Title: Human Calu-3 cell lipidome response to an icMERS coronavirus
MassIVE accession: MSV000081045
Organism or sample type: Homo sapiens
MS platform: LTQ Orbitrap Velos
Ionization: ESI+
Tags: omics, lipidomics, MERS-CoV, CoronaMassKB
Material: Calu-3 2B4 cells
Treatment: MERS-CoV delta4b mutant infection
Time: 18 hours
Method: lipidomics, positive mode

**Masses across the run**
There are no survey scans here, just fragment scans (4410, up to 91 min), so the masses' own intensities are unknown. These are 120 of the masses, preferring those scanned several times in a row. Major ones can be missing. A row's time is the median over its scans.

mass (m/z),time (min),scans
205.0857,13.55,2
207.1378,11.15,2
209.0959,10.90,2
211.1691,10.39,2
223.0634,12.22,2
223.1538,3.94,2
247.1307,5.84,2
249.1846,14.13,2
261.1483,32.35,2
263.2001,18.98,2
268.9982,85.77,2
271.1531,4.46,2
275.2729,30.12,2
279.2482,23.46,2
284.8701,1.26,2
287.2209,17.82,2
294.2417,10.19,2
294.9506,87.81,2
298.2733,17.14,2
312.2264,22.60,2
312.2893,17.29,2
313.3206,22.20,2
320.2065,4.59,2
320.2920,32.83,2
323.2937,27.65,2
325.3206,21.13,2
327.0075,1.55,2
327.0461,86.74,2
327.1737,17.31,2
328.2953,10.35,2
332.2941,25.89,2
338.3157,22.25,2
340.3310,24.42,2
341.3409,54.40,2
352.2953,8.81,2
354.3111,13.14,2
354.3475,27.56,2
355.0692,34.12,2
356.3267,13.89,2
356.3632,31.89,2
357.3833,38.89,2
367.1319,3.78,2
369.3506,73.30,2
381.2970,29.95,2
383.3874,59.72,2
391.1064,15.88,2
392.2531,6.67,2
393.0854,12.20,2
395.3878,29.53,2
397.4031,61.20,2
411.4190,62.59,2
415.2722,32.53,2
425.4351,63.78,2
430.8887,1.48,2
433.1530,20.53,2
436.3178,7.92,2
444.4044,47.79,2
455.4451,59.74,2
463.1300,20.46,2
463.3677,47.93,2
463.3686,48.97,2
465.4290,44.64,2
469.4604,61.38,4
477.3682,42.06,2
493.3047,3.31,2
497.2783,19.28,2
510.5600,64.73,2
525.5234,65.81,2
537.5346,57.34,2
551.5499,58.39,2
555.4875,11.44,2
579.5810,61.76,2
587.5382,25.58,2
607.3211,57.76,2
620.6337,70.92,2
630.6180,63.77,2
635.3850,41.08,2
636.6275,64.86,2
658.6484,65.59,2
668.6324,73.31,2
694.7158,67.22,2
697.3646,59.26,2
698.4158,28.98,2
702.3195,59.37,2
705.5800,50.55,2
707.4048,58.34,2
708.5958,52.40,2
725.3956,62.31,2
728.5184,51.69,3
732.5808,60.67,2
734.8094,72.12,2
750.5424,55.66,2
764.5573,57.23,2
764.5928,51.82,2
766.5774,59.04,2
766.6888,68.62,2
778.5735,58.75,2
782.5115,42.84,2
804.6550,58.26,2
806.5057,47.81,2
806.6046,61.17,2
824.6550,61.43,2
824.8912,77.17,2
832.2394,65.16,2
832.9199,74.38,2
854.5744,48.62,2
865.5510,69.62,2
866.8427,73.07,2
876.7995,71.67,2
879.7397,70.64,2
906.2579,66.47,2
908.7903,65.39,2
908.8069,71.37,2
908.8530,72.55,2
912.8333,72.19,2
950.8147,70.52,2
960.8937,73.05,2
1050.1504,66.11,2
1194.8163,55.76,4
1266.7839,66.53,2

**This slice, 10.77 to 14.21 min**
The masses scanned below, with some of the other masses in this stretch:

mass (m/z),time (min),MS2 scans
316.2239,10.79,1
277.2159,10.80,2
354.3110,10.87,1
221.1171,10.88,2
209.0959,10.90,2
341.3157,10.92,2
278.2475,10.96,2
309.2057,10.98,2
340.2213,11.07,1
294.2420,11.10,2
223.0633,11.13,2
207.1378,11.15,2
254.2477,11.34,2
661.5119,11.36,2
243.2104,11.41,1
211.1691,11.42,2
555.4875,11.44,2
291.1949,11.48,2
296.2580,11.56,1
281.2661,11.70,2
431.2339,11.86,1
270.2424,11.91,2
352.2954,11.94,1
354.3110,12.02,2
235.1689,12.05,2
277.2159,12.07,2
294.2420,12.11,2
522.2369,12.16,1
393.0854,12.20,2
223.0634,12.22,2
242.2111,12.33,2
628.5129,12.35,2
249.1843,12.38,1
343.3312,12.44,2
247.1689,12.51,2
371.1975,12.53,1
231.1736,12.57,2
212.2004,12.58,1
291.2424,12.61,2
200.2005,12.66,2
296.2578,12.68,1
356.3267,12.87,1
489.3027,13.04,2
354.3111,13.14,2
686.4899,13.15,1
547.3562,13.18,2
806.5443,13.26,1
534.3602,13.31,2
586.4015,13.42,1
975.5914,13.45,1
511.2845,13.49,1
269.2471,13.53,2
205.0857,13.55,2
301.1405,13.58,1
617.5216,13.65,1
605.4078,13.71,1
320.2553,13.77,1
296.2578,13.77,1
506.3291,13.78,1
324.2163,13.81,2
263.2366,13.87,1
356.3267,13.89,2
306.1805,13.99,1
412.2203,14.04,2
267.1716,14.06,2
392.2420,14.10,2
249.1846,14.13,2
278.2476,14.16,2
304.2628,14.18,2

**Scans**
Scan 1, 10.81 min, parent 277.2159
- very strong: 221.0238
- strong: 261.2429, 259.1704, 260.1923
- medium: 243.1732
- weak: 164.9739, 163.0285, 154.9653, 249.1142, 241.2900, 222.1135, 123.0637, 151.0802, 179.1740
The ion is C18H29O2+. This scan alone may not settle the call. Some main peaks are unassigned, so the spectrum may be mixed.

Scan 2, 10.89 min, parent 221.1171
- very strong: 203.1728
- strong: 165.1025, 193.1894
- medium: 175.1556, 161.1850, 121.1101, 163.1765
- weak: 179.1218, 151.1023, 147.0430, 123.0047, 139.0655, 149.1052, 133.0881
The ion is C13H17O3+. This scan alone may not settle the call. Some main peaks are unassigned, so the spectrum may be mixed.

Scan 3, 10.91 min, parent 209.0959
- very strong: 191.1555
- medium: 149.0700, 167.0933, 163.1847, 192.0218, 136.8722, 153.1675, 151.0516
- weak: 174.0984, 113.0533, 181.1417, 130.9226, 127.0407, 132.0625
The ion is C15H13O+. This scan alone may not settle the call. Some main peaks are unassigned, so the spectrum may be mixed.

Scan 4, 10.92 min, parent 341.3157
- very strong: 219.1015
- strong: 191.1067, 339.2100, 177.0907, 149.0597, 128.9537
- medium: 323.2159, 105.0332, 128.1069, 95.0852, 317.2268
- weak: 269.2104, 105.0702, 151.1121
By mass alone: 128.1069 C7H14NO+, 105.0702 C8H9+, 95.0852 C7H11+.

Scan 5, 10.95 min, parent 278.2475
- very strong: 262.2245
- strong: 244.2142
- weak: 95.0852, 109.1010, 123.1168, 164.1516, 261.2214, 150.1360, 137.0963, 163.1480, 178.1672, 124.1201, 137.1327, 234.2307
The ion is C18H32NO+. This scan alone may not settle the call. Some main peaks are unassigned, so the spectrum may be mixed.

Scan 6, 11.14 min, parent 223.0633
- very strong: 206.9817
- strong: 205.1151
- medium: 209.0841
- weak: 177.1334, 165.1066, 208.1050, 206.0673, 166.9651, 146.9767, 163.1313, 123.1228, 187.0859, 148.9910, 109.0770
Reads as siloxane background ion. This scan alone may not settle the call.

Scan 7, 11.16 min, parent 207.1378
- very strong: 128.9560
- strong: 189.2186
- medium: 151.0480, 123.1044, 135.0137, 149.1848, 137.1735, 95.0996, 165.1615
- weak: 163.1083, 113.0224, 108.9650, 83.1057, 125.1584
The ion is C13H19O2+. This scan alone may not settle the call. Some main peaks are unassigned, so the spectrum may be mixed.

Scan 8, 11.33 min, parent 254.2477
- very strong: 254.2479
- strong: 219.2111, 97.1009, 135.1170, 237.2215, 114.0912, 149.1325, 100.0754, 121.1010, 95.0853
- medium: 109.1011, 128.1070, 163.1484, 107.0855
Likely formula C16H31NO ([M+H]+, ion C16H32NO+). Likely class: Fatty Acyls.
Assigned peaks: 254.2479 precursor; 237.2215 C16H29O+ (NH3 lost); 219.2111 C16H27+ (H2O + NH3 lost); 135.1170 C10H15+; 128.1070 C7H14NO+; 121.1010 C9H13+; 114.0912 C6H12NO+; 109.1011 C8H13+; 107.0855 C8H11+; 100.0754 C5H10NO+; 97.1009 C7H13+; 95.0853 C7H11+

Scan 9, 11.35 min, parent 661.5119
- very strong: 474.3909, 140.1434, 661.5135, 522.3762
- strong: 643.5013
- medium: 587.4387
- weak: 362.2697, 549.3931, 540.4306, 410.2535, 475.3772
Losses from the precursor: H2O to 643.5013. By mass alone: 140.1434 C9H18N+. Tentative formulas, best first: C37H70N2NaO6+ 0.15.

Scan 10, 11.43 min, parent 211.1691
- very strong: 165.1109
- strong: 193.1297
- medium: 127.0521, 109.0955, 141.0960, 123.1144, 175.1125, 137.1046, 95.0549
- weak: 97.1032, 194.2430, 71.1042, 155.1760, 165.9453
The ion is C13H23O2+. This scan alone may not settle the call. Some main peaks are unassigned, so the spectrum may be mixed.

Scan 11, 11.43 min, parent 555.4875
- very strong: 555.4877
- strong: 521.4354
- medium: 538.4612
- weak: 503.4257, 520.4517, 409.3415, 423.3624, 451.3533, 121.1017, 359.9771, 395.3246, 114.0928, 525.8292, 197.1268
Tentative composition C36H63N2O2+. This scan alone may not settle the call.

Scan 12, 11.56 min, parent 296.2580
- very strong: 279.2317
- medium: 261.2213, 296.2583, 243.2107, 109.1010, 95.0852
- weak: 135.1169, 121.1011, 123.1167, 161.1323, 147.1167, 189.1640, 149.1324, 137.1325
The ion is C18H34NO2+. Likely class: Fatty Acyls.
Assigned peaks: 296.2583 precursor; 279.2317 C18H31O2+ (NH3 lost); 261.2213 C18H29O+ (H2O + NH3 lost); 243.2107 C18H27+ (2 H2O + NH3 lost); 161.1323 C12H17+; 149.1324 C11H17+; 147.1167 C11H15+; 135.1169 C10H15+; 123.1167 C9H15+; 121.1011 C9H13+; 109.1010 C8H13+; 95.0852 C7H11+

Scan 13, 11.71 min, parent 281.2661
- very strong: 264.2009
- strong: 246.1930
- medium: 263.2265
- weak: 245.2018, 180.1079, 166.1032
Tentative composition C18H34NO+. What was isolated is the M+1 isotope of that ion.

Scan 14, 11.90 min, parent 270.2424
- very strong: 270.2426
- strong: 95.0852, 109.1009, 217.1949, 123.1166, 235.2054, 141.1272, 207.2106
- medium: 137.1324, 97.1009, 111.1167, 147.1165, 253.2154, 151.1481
The ion is C16H32NO2+.
Assigned peaks: 270.2426 precursor; 253.2154 C16H29O2+ (NH3 lost); 235.2054 C16H27O+ (H2O + NH3 lost); 217.1949 C16H25+ (2 H2O + NH3 lost); 207.2106 C15H27+ (CH5NO2 lost); 151.1481 C11H19+; 147.1165 C11H15+; 141.1272 C9H17O+; 137.1324 C10H17+; 123.1166 C9H15+; 111.1167 C8H15+; 109.1009 C8H13+; 97.1009 C7H13+; 95.0852 C7H11+

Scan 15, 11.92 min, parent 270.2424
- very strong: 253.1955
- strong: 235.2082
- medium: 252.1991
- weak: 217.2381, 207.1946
Tentative composition C16H32NO2+. This scan alone may not settle the call. Some main peaks are unassigned, so the spectrum may be mixed.

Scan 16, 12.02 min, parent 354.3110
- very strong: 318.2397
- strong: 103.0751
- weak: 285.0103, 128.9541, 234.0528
Reads as siloxane background ion. This scan alone may not settle the call.

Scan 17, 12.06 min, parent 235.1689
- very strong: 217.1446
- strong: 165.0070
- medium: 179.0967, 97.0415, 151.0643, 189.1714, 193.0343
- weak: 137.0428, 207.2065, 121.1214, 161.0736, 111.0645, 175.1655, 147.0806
The ion is C15H23O2+. This scan alone may not settle the call. Some main peaks are unassigned, so the spectrum may be mixed.

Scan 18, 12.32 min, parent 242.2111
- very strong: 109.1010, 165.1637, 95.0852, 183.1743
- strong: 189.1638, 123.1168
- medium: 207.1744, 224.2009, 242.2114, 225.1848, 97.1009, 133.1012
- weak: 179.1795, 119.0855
The ion is C14H28NO2+.
Assigned peaks: 242.2114 precursor; 225.1848 C14H25O2+ (NH3 lost); 224.2009 C14H26NO+ (H2O lost); 207.1744 C14H23O+ (H2O + NH3 lost); 189.1638 C14H21+ (2 H2O + NH3 lost); 183.1743 C12H23O+ (C2H5NO lost); 179.1795 C13H23+ (CH5NO2 lost); 165.1637 C12H21+ (C2H7NO2 lost); 133.1012 C10H13+; 123.1168 C9H15+; 119.0855 C9H11+; 109.1010 C8H13+; 97.1009 C7H13+; 95.0852 C7H11+

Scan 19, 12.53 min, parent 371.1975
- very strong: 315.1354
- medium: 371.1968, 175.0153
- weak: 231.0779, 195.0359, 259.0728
Level 4: C19H32O5P+.
Assigned peaks: 371.1968 precursor; 315.1354 C15H24O5P+ (C4H8 lost); 259.0728 C11H16O5P+; 231.0779 C10H16O4P+; 175.0153 C6H8O4P+

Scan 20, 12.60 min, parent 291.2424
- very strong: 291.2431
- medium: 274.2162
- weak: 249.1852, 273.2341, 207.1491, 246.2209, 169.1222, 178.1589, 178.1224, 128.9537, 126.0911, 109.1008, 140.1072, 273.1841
Ion C18H31N2O+; neutral C18H30N2O, RDBE 5; structure open.
Assigned peaks: 291.2431 precursor; 274.2162 C18H28NO+ (NH3 lost); 246.2209 C17H28N+ (CH3NO lost); 207.1491 C12H19N2O+ (C6H12 lost); 178.1589 C12H20N+; 178.1224 C11H16NO+; 140.1072 C8H14NO+; 126.0911 C7H12NO+; 109.1008 C8H13+

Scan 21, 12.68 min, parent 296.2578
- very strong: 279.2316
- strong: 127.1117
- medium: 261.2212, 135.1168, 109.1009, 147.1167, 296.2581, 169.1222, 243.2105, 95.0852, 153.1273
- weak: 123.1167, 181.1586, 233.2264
The ion is C18H34NO2+.
Assigned peaks: 296.2581 precursor; 279.2316 C18H31O2+ (NH3 lost); 261.2212 C18H29O+ (H2O + NH3 lost); 243.2105 C18H27+ (2 H2O + NH3 lost); 233.2264 C17H29+ (CH5NO2 lost); 181.1586 C12H21O+; 169.1222 C10H17O2+; 153.1273 C10H17O+; 147.1167 C11H15+; 135.1168 C10H15+; 127.1117 C8H15O+; 123.1167 C9H15+; 109.1009 C8H13+; 95.0852 C7H11+

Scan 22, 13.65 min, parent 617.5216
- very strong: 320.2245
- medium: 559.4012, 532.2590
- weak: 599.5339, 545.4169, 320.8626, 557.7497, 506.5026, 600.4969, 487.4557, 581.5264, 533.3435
Tentative composition C36H70N2NaO4+. Another ion of the same compound would help confirm this.

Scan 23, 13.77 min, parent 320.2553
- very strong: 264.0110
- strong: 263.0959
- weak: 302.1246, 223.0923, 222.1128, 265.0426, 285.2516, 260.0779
Tentative composition C18H35NNaO2+. Another ion of the same compound would help confirm this.

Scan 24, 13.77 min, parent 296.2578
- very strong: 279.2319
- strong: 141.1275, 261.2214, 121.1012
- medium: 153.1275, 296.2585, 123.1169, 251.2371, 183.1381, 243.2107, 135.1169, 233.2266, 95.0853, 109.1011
The ion is C18H34NO2+.
Assigned peaks: 296.2585 precursor; 279.2319 C18H31O2+ (NH3 lost); 261.2214 C18H29O+ (H2O + NH3 lost); 251.2371 C17H31O+ (CH3NO lost); 243.2107 C18H27+ (2 H2O + NH3 lost); 233.2266 C17H29+ (CH5NO2 lost); 183.1381 C11H19O2+; 153.1275 C10H17O+; 141.1275 C9H17O+; 135.1169 C10H15+; 123.1169 C9H15+; 121.1012 C9H13+; 109.1011 C8H13+; 95.0853 C7H11+

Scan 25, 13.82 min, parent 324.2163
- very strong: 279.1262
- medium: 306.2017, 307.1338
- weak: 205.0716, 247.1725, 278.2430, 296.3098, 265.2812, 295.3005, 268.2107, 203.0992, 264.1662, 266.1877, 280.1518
Tentative composition C18H30NO4+. Some main peaks are unassigned, so the spectrum may be mixed.

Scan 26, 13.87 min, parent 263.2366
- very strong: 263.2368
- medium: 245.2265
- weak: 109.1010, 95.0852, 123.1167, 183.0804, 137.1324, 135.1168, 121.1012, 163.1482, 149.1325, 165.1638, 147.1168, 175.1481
The ion is C18H31O+. Likely class: Fatty Acyls.
Assigned peaks: 263.2368 precursor; 245.2265 C18H29+ (H2O lost); 175.1481 C13H19+ (C5H12O lost); 165.1638 C12H21+ (C6H10O lost); 163.1482 C12H19+; 149.1325 C11H17+; 147.1168 C11H15+; 137.1324 C10H17+; 135.1168 C10H15+; 123.1167 C9H15+; 121.1012 C9H13+; 109.1010 C8H13+; 95.0852 C7H11+

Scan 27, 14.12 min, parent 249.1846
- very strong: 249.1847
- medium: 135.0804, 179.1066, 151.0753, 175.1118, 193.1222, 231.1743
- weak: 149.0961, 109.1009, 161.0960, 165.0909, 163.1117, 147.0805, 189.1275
Likely formula C16H24O2 ([M+H]+, ion C16H25O2+).
Assigned peaks: 249.1847 precursor; 231.1743 C16H23O+ (H2O lost); 193.1222 C12H17O2+ (C4H8 lost); 189.1275 C13H17O+ (C3H8O lost); 179.1066 C11H15O2+ (C5H10 lost); 175.1118 C12H15O+ (C4H10O lost); 165.0909 C10H13O2+ (C6H12 lost); 163.1117 C11H15O+ (C5H10O lost); 161.0960 C11H13O+ (C5H12O lost); 151.0753 C9H11O2+ (C7H14 lost); 149.0961 C10H13O+; 147.0805 C10H11O+; 135.0804 C9H11O+; 109.1009 C8H13+

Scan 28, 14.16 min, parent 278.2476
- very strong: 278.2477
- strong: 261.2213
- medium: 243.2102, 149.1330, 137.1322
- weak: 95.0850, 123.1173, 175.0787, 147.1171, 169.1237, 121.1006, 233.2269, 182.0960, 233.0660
The ion is C18H32NO+.
Assigned peaks: 278.2477 precursor; 261.2213 C18H29O+ (NH3 lost); 243.2102 C18H27+ (H2O + NH3 lost); 233.2269 C17H29+ (CH3NO lost); 149.1330 C11H17+; 147.1171 C11H15+; 137.1322 C10H17+; 123.1173 C9H15+; 121.1006 C9H13+; 95.0850 C7H11+

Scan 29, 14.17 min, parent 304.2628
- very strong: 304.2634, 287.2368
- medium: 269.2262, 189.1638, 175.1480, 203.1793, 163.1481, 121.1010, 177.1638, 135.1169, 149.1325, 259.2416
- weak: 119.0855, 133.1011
The ion is C20H34NO+. Likely class: Fatty Acyls.
Assigned peaks: 304.2634 precursor; 287.2368 C20H31O+ (NH3 lost); 269.2262 C20H29+ (H2O + NH3 lost); 259.2416 C19H31+ (CH3NO lost); 203.1793 C15H23+; 189.1638 C14H21+; 177.1638 C13H21+; 175.1480 C13H19+; 163.1481 C12H19+; 149.1325 C11H17+; 135.1169 C10H15+; 133.1011 C10H13+; 121.1010 C9H13+; 119.0855 C9H11+

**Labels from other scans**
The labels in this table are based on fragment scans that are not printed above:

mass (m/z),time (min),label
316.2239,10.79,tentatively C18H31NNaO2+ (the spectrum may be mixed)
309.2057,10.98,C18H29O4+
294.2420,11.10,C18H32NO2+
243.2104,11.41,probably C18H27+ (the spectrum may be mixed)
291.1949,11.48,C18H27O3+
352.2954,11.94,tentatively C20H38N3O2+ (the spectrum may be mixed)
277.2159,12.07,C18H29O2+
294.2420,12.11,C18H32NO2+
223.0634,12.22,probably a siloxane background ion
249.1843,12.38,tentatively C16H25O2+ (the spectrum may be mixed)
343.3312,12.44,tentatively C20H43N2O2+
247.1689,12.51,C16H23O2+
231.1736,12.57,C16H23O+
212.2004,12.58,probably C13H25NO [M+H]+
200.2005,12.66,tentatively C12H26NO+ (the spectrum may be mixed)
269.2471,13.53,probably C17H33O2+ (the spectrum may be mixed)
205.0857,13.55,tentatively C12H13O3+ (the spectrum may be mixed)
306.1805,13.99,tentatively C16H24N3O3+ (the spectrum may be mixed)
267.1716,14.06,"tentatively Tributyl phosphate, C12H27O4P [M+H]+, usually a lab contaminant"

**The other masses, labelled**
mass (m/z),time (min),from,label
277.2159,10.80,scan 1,probably C18H29O2+ (the spectrum may be mixed)
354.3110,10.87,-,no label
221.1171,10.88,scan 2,probably C13H17O3+ (the spectrum may be mixed)
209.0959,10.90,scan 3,probably C15H13O+ (the spectrum may be mixed)
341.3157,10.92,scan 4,no label
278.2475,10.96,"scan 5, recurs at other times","probably C18H32NO+ (the spectrum may be mixed) (perhaps background, or a peak's tail)"
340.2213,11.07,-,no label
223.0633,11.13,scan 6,probably a siloxane background ion
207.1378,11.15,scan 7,probably C13H19O2+ (the spectrum may be mixed)
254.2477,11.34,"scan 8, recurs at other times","probably C16H31NO [M+H]+ (perhaps background, or a peak's tail)"
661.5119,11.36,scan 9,no label
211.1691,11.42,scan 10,probably C13H23O2+ (the spectrum may be mixed)
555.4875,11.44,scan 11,tentatively C36H63N2O2+
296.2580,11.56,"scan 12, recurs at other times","C18H34NO2+ (perhaps background, or a peak's tail)"
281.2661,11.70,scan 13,perhaps an isotope peak of C18H34NO+
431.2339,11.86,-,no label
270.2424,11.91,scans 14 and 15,C16H32NO2+
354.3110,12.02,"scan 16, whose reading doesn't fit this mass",no label
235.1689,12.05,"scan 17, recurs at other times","probably C15H23O2+ (the spectrum may be mixed) (perhaps background, or a peak's tail)"
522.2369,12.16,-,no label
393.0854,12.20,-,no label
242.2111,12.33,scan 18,C14H28NO2+
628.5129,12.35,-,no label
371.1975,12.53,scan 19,C19H32O5P+
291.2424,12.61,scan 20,C18H31N2O+
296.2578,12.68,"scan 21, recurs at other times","C18H34NO2+ (perhaps background, or a peak's tail)"
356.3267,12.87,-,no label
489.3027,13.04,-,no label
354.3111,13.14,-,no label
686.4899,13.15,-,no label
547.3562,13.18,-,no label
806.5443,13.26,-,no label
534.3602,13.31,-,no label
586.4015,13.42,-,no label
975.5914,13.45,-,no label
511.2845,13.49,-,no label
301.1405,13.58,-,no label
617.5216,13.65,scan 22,tentatively C36H70N2NaO4+
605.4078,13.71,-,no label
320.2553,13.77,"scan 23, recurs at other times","tentatively C18H35NNaO2+ (perhaps background, or a peak's tail)"
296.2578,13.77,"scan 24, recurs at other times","C18H34NO2+ (perhaps background, or a peak's tail)"
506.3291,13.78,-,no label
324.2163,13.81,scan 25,tentatively C18H30NO4+ (the spectrum may be mixed)
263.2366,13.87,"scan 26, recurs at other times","C18H31O+ (perhaps background, or a peak's tail)"
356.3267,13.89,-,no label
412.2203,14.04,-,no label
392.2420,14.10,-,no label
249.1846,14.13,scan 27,probably C16H24O2 [M+H]+
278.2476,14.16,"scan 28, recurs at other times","C18H32NO+ (perhaps background, or a peak's tail)"
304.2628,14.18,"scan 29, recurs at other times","C20H34NO+ (perhaps background, or a peak's tail)"